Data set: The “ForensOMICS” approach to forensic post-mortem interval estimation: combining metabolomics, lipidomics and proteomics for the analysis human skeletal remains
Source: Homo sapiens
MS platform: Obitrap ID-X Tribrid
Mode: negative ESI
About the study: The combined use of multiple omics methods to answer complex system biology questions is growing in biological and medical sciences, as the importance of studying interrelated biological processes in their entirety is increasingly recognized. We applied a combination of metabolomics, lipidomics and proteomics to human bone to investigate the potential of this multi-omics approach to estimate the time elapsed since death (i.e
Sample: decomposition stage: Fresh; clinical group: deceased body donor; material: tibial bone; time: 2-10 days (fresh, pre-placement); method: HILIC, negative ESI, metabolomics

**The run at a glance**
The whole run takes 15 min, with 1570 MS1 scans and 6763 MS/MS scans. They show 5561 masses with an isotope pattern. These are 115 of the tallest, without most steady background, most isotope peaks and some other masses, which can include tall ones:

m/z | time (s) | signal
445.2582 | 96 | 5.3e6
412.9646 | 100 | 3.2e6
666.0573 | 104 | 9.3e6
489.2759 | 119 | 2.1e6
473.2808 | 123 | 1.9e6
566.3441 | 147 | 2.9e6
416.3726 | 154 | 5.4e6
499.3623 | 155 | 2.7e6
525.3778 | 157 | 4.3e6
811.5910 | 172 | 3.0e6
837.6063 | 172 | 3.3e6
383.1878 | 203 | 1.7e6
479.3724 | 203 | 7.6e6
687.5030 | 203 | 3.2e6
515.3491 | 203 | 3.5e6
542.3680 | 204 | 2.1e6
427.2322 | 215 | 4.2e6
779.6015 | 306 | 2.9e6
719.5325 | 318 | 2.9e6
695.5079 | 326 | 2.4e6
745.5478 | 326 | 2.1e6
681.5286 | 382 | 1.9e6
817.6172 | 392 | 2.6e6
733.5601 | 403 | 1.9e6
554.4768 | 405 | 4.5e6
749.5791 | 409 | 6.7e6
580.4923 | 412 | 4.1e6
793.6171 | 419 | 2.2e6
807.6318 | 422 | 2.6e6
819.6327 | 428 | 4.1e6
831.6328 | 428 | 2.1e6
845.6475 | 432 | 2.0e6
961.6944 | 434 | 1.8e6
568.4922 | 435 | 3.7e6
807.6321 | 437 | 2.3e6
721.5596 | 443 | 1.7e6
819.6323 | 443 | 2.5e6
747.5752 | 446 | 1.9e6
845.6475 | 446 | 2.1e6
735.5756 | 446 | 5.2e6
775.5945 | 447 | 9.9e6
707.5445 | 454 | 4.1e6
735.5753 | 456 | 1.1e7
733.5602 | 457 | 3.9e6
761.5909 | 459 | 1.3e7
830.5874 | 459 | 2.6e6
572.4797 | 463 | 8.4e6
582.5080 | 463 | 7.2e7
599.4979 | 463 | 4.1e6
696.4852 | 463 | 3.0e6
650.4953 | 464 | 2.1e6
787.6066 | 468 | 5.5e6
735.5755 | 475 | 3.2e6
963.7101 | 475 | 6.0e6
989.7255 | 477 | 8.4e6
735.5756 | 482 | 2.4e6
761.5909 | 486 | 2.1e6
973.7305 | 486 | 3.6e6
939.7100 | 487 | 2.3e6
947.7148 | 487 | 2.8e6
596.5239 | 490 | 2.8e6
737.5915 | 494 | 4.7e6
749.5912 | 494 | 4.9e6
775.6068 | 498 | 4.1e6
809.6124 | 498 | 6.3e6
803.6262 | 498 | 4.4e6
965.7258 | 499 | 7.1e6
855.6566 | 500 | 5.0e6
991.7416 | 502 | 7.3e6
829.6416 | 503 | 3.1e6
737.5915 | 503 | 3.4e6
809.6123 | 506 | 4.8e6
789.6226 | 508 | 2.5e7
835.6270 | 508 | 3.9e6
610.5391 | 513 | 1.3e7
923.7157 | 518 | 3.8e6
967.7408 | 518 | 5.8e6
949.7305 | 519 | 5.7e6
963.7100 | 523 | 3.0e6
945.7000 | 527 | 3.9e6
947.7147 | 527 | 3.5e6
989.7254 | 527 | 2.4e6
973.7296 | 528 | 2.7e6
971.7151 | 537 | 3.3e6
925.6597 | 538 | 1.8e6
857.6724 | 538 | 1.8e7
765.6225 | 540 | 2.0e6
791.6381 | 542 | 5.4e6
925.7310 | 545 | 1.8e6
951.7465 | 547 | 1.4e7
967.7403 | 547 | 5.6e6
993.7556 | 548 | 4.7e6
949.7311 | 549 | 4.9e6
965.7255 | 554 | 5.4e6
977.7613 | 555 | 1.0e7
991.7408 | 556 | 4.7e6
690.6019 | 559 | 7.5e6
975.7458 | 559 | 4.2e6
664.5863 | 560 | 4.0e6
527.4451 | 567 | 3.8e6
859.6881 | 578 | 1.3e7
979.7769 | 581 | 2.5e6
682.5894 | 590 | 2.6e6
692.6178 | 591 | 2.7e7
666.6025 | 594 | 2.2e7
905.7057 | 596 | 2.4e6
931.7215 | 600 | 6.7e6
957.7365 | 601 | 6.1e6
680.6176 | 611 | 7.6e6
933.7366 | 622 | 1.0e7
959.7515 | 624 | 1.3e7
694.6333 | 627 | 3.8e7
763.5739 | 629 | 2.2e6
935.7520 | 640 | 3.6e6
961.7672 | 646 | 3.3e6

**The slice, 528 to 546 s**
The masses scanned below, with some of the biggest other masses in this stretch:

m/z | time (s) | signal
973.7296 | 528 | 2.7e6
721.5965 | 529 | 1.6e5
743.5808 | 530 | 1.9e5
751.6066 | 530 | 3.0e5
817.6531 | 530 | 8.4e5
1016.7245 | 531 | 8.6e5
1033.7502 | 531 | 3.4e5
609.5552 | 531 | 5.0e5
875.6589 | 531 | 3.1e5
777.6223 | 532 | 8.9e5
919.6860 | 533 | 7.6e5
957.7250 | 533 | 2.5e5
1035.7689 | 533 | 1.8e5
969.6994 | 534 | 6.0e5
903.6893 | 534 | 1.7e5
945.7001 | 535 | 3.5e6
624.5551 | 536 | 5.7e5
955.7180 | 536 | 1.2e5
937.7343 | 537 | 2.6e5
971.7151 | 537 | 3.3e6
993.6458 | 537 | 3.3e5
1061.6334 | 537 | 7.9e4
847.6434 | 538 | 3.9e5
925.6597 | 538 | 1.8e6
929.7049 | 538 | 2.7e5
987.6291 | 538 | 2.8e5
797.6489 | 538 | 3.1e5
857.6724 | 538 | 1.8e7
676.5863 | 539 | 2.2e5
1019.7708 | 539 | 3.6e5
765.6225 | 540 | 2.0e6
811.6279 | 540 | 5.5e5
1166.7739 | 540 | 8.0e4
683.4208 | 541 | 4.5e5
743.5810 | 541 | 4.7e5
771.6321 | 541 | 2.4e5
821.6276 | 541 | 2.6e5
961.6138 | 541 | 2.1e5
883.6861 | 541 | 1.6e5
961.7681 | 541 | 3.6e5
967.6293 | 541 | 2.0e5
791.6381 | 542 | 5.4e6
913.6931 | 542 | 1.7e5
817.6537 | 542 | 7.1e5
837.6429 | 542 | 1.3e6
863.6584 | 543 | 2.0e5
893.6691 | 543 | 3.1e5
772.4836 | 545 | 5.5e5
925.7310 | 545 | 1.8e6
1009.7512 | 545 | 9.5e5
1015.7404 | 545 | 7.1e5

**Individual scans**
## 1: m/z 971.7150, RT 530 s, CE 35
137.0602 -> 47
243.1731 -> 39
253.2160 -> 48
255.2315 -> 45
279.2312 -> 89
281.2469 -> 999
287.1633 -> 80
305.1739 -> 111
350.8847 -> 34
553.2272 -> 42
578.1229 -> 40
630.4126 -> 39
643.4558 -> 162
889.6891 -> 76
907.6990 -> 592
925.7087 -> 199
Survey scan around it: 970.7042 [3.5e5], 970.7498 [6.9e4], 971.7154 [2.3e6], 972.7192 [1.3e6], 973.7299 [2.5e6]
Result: Ion formula probably C58H99O11-. Estimated probability 0.82.
Peaks:
  925.7087 C57H97O9- (loss of CH2O2)
  907.6990 C57H95O8- (loss of CH2O2 + H2O)
  889.6891 C57H93O7-
  643.4558 C39H63O7-
  305.1739 C18H25O4-
  287.1633 C18H23O3-
  281.2469 C18H33O2-
  279.2312 C18H31O2-
  255.2315 C16H31O2-
  253.2160 C16H29O2-
  137.0602 C8H9O2-

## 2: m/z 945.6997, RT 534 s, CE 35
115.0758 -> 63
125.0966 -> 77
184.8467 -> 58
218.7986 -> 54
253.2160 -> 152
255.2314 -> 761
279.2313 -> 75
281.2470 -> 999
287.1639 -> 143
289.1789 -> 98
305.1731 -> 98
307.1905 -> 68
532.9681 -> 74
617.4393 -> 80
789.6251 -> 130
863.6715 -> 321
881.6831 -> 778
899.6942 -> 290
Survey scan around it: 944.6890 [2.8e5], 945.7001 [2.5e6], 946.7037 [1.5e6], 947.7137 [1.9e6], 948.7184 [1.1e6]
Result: Ion formula probably C56H97O11-. Estimated probability 0.88.
Peaks:
  899.6942 C55H95O9- (loss of CH2O2)
  881.6831 C55H93O8- (loss of CH2O2 + H2O)
  863.6715 C55H91O7-
  789.6251 C48H85O8-
  617.4393 C37H61O7-
  307.1905 C18H27O4-
  305.1731 C18H25O4-
  289.1789 C18H25O3-
  287.1639 C18H23O3-
  281.2470 C18H33O2-
  279.2313 C18H31O2-
  255.2314 C16H31O2-
  253.2160 C16H29O2-
  125.0966 C8H13O-
  115.0758 C6H11O2-

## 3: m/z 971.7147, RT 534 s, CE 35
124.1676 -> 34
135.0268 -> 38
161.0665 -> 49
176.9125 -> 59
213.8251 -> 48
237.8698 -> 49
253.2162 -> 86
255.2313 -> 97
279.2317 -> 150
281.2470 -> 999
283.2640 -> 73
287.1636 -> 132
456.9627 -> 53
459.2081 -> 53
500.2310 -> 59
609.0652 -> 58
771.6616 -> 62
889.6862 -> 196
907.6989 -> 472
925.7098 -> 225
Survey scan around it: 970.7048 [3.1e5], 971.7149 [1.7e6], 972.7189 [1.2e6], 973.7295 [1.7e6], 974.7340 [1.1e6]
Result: Ion formula probably C58H99O11-. Estimated probability 0.82.
Peaks:
  925.7098 C57H97O9- (loss of CH2O2)
  907.6989 C57H95O8- (loss of CH2O2 + H2O)
  889.6862 C57H93O7-
  287.1636 C18H23O3-
  283.2640 C18H35O2-
  281.2470 C18H33O2-
  279.2317 C18H31O2-
  255.2313 C16H31O2-
  253.2162 C16H29O2-

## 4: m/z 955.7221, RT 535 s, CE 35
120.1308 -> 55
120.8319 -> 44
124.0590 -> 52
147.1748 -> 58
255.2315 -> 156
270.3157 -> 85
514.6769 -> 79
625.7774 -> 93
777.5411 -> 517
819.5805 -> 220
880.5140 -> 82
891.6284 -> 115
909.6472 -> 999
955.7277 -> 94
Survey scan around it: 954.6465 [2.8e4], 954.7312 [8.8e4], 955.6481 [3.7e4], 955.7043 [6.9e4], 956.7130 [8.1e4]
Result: Ion formula probably C58H99O10-. This ion alone may not settle the call. Much of the strong signal is not assigned to this ion.

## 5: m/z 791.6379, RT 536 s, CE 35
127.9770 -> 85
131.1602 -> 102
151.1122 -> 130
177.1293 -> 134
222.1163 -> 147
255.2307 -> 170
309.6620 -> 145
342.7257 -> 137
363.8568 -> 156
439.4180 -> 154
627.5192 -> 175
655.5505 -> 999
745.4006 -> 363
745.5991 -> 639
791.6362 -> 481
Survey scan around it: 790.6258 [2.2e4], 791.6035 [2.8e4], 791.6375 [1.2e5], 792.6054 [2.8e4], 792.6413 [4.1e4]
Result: C48H87O8-; most likely C48H88O8 as [M-H]-. No structure assigned. Estimated probability 0.92. Likely class: Glycerolipids. This scan alone may not settle the call.
Peaks:
  791.6362 precursor
  745.5991 C46H81O7- (loss of C2H6O)
  655.5505 C39H75O7-
  627.5192 C37H71O7-
  439.4180 C28H55O3-
  255.2307 C16H31O2-
  177.1293 C12H17O-
  151.1122 C10H15O-

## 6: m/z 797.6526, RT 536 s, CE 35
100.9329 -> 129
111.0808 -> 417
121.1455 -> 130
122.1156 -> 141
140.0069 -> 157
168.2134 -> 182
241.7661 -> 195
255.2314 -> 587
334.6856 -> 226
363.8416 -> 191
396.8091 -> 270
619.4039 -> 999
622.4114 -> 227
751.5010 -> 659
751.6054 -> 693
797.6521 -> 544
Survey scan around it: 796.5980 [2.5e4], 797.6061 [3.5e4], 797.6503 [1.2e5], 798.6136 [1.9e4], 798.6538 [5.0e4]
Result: The ion is C46H90N2O6P-. This ion alone may not settle the call. Much of the strong signal is not assigned to this ion.

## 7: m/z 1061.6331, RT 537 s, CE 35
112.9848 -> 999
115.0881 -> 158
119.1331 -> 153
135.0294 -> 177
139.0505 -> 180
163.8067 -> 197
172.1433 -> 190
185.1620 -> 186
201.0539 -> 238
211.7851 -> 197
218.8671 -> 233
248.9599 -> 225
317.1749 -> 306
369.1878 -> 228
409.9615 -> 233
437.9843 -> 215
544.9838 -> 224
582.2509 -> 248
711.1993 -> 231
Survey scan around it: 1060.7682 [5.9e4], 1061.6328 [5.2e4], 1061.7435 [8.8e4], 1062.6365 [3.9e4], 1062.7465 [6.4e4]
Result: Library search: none. No formula scored well. The spectrum may be mixed.

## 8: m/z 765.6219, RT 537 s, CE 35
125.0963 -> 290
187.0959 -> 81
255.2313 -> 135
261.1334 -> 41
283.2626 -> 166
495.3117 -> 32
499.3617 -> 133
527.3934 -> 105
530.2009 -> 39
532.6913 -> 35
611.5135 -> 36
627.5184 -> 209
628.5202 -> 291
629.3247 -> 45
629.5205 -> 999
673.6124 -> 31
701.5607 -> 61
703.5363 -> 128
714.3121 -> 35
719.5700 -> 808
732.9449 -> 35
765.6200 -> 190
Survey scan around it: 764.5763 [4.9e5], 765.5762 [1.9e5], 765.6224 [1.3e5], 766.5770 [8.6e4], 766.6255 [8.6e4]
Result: Ion formula probably C46H85O8-. Much of the strong signal is not assigned to this ion. The spectrum may be mixed.

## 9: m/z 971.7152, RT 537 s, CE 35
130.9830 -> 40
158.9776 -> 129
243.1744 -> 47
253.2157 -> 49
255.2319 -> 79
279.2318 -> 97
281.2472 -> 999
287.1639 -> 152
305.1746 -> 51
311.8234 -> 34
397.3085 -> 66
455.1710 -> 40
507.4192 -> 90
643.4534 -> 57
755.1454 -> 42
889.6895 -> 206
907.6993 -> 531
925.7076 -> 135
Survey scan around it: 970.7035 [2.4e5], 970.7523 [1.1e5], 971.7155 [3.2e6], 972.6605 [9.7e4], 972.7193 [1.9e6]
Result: Ion formula probably C58H99O11-. Estimated probability 0.82.
Peaks:
  925.7076 C57H97O9- (loss of CH2O2)
  907.6993 C57H95O8- (loss of CH2O2 + H2O)
  889.6895 C57H93O7-
  643.4534 C39H63O7-
  507.4192 C35H55O2-
  455.1710 C25H27O8-
  397.3085 C27H41O2-
  305.1746 C18H25O4-
  287.1639 C18H23O3-
  281.2472 C18H33O2-
  279.2318 C18H31O2-
  255.2319 C16H31O2-
  253.2157 C16H29O2-
  243.1744 C17H23O-

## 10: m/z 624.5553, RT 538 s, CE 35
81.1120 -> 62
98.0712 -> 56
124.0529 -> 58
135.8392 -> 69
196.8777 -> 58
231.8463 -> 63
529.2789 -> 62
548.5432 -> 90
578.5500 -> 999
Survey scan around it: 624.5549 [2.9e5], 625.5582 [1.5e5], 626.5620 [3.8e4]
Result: Ion formula probably C38H74NO5-. Estimated probability 0.75. Likely class: Sphingolipids.
Peaks:
  578.5500 C37H72NO3- (loss of CH2O2)
  548.5432 C36H70NO2- (loss of C2H4O3)

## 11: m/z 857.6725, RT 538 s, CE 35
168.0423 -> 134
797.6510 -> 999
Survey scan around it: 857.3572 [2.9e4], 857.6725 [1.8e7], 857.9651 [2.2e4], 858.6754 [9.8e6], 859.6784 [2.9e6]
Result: [M+HCOO]- of SM 42:2;O2, C47H93N2O6P. Estimated probability 1.00.
Peaks:
  797.6510 C46H90N2O6P- (loss of C2H4O2)
  168.0423 C4H11NO4P-

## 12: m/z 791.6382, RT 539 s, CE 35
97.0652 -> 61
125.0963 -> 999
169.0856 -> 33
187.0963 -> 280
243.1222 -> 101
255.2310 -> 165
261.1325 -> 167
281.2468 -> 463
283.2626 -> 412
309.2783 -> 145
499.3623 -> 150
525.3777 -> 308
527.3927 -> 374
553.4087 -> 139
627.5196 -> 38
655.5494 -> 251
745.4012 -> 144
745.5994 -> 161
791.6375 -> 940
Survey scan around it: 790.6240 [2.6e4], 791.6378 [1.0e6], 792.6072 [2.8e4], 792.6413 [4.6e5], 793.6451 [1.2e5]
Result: C48H87O8-; most likely C48H88O8 as [M-H]-. No structure assigned. Estimated probability 0.97. Likely class: Glycerolipids.
Peaks:
  791.6375 precursor
  745.5994 C46H81O7- (loss of C2H6O)
  655.5494 C39H75O7-
  553.4087 C32H57O7-
  527.3927 C30H55O7-
  525.3777 C30H53O7-
  499.3623 C28H51O7-
  309.2783 C20H37O2-
  283.2626 C18H35O2-
  281.2468 C18H33O2-
  261.1325 C12H21O6-
  255.2310 C16H31O2-
  243.1222 C12H19O5-
  187.0963 C9H15O4-
  125.0963 C8H13O-
  97.0652 C6H9O-

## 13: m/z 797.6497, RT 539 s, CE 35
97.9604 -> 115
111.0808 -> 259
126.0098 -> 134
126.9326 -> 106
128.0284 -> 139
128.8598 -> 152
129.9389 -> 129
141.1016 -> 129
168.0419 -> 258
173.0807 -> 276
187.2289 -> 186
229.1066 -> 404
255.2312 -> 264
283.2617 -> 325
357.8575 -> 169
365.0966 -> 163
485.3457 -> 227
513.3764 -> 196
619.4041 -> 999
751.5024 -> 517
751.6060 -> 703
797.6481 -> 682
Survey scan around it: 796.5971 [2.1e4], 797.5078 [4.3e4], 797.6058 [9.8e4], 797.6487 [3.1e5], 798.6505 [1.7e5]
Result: Appears at about the same time as scan 11, which has this ion among its fragments, so it may be a piece formed before the scan. From this scan alone: The ion is C46H90N2O6P-. This ion alone may not settle the call.

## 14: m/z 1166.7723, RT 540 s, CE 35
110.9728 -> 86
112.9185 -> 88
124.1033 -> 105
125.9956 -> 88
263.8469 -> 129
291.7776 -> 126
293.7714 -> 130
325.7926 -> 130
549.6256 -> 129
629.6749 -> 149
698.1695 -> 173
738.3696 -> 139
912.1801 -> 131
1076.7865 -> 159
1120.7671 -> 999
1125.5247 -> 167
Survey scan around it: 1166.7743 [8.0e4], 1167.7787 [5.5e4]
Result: Ion formula probably C60H112NO20-. This scan alone may not settle the call. Much of the strong signal is not assigned to this ion.

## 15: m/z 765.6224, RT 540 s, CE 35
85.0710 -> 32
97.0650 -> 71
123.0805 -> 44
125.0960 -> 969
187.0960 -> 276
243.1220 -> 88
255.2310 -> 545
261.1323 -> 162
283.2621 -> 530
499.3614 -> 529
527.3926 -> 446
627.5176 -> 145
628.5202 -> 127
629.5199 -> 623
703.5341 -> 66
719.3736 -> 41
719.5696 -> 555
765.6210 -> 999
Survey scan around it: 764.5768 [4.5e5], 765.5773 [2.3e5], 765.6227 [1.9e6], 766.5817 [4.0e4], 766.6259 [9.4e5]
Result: Ion formula probably C46H85O8-. Estimated probability 0.58.
Peaks:
  765.6210 precursor
  627.5176 C37H71O7-
  527.3926 C30H55O7-
  499.3614 C28H51O7-
  283.2621 C18H35O2-
  261.1323 C12H21O6-
  255.2310 C16H31O2-
  243.1220 C12H19O5-
  187.0960 C9H15O4-
  125.0960 C8H13O-
  123.0805 C8H11O-
  97.0650 C6H9O-

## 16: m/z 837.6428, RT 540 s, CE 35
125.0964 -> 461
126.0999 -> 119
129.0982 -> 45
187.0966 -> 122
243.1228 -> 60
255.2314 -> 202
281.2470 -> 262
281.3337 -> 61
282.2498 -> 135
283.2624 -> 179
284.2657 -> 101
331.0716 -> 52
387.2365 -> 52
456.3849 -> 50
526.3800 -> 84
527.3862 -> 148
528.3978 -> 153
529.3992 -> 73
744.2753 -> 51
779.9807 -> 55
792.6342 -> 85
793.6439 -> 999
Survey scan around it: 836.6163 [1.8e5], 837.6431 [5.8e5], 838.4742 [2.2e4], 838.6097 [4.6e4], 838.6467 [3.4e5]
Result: Comes out with scan 5, and together they fit one molecule, C48H88O8, as [M-H]- there and [M+HCOO]- here. That would make the ion C49H89O10-.

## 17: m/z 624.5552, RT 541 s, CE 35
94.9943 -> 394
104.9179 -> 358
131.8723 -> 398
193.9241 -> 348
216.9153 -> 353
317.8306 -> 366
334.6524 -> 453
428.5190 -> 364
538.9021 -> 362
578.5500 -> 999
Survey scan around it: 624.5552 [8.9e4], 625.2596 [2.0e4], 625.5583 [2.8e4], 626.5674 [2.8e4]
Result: Ion formula probably C38H74NO5-. Much of the strong signal is not assigned to this ion.

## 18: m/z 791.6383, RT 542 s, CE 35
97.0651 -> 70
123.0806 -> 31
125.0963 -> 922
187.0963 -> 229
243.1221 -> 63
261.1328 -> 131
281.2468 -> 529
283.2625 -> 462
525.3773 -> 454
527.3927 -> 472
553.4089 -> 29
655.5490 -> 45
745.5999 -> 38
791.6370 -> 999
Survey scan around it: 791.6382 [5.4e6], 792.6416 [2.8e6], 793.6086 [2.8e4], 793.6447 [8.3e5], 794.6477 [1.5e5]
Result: C48H87O8-; most likely C48H88O8 as [M-H]-. No structure assigned. Estimated probability 0.98. Likely class: Glycerolipids.
Peaks:
  791.6370 precursor
  745.5999 C46H81O7- (loss of C2H6O)
  655.5490 C39H75O7-
  527.3927 C30H55O7-
  525.3773 C30H53O7-
  283.2625 C18H35O2-
  281.2468 C18H33O2-
  261.1328 C12H21O6-
  243.1221 C12H19O5-
  187.0963 C9H15O4-
  125.0963 C8H13O-
  97.0651 C6H9O-

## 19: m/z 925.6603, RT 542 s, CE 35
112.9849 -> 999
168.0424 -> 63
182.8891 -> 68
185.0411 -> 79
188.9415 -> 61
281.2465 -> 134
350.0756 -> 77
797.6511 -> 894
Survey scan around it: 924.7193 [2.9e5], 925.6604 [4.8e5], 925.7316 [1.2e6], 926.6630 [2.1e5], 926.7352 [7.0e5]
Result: Appears at about the same time as scan 11, and together they fit one molecule, C47H93N2O6P, as [M+HCOO]- there and [M+HCOO+HCOONa]- here. That would make the ion C49H95N2NaO10P-.
Peaks:
  112.9849 C2H2NaO4-

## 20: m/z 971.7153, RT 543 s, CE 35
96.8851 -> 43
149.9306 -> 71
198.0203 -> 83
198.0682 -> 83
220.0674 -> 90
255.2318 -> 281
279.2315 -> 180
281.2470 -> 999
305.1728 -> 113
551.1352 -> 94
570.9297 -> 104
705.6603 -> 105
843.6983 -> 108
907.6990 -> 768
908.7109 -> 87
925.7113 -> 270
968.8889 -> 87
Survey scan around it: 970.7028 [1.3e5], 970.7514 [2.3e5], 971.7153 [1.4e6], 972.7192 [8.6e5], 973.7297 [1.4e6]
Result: Ion formula probably C58H99O11-. Estimated probability 0.82.
Peaks:
  925.7113 C57H97O9- (loss of CH2O2)
  907.6990 C57H95O8- (loss of CH2O2 + H2O)
  843.6983 C53H95O7-
  305.1728 C18H25O4-
  281.2470 C18H33O2-
  279.2315 C18H31O2-
  255.2318 C16H31O2-

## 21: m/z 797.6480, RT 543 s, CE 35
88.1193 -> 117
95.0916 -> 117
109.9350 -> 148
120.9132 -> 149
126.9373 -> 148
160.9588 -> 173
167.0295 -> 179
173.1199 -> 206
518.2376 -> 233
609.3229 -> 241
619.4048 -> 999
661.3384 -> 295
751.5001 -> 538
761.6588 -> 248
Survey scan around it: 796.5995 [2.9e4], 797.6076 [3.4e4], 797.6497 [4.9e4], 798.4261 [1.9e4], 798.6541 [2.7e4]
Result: Elutes with scan 11, whose fragments include this mass, so it may be a piece broken off in the ion source. From this scan alone: The ion is C46H90N2O6P-. This ion alone may not settle the call. Much of the strong signal is not assigned to this ion.

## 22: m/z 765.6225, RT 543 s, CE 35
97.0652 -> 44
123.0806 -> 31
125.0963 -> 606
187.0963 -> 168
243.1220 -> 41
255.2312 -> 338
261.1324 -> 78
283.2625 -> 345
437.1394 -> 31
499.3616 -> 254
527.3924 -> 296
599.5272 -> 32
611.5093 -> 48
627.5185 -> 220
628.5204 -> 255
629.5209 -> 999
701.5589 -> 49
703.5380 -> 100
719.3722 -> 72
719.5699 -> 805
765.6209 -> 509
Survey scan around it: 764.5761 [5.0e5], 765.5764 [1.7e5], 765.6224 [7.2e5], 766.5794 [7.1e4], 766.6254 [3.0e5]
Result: Ion formula probably C46H85O8-. Estimated probability 0.58.
Peaks:
  765.6209 precursor
  627.5185 C37H71O7-
  527.3924 C30H55O7-
  499.3616 C28H51O7-
  283.2625 C18H35O2-
  261.1324 C12H21O6-
  255.2312 C16H31O2-
  243.1220 C12H19O5-
  187.0963 C9H15O4-
  125.0963 C8H13O-
  97.0652 C6H9O-

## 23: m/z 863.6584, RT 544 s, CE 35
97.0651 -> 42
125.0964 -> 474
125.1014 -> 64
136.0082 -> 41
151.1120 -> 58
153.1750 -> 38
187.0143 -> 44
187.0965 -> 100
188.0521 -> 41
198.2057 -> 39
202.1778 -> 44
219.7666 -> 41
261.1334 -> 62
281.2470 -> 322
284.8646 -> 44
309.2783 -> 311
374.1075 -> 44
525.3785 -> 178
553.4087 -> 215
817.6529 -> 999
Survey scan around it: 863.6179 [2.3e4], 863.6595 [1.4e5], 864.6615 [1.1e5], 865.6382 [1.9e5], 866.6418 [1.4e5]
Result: Ion formula probably C51H91O10-. Estimated probability 0.89.
Peaks:
  817.6529 C50H89O8- (loss of CH2O2)
  553.4087 C32H57O7-
  525.3785 C30H53O7-
  309.2783 C20H37O2-
  281.2470 C18H33O2-
  261.1334 C12H21O6-
  187.0965 C9H15O4-
  151.1120 C10H15O-
  125.0964 C8H13O-
  97.0651 C6H9O-

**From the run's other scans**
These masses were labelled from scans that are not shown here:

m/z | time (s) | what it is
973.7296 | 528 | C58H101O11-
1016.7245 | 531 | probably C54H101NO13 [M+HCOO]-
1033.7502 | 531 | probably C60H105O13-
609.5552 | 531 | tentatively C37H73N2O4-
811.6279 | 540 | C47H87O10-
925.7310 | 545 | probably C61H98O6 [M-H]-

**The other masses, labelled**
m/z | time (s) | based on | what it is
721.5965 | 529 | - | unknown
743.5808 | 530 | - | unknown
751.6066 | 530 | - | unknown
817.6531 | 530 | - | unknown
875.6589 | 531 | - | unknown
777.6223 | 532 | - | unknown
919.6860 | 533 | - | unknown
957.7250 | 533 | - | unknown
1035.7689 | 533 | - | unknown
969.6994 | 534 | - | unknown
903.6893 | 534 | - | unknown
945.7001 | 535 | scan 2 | tentatively C56H97O11-
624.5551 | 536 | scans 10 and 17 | tentatively C38H74NO5-
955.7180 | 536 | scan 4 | tentatively C58H99O10- (the spectrum may be mixed)
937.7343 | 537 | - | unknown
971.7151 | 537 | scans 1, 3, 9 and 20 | tentatively C58H99O11-
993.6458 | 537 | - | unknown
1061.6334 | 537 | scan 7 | unknown
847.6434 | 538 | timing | probably [M+Cl]- of the molecule that gives 857.6724 (SM 42:2;O2)
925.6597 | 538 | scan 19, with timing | probably [M+HCOO+HCOONa]- of the molecule that gives 857.6724 (SM 42:2;O2)
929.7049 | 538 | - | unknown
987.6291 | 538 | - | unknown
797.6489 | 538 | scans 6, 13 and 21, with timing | C46H90N2O6P-, probably an in-source fragment of the molecule that gives 857.6724 (SM 42:2;O2)
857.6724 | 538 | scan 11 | SM 42:2;O2, C47H93N2O6P [M+HCOO]-
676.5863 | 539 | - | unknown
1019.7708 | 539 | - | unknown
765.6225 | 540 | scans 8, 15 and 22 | tentatively C46H85O8- (the spectrum may be mixed)
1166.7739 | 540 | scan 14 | tentatively C60H112NO20- (the spectrum may be mixed)
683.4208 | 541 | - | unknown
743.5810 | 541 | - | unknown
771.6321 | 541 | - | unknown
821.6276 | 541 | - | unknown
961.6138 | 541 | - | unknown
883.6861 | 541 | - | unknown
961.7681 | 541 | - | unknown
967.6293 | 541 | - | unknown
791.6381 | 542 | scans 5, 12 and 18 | probably C48H88O8 [M-H]-
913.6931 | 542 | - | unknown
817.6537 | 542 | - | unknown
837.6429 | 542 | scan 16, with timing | probably [M+HCOO]- of the molecule that gives 791.6381 (C48H88O8)
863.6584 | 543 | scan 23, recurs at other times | tentatively C51H91O10- (perhaps background, or a peak's tail)
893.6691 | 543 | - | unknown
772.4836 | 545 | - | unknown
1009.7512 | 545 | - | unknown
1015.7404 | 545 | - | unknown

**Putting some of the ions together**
- At 538 s, 4 masses probably come from one molecule, SM 42:2;O2 (C47H93N2O6P): 857.6724 [M+HCOO]-, 847.6434 [M+Cl]-, 925.6597 [M+HCOO+HCOONa]- and 797.6489 fragment.
- At 542 s, 2 masses probably come from one molecule, C48H88O8: 791.6381 [M-H]- and 837.6429 [M+HCOO]-.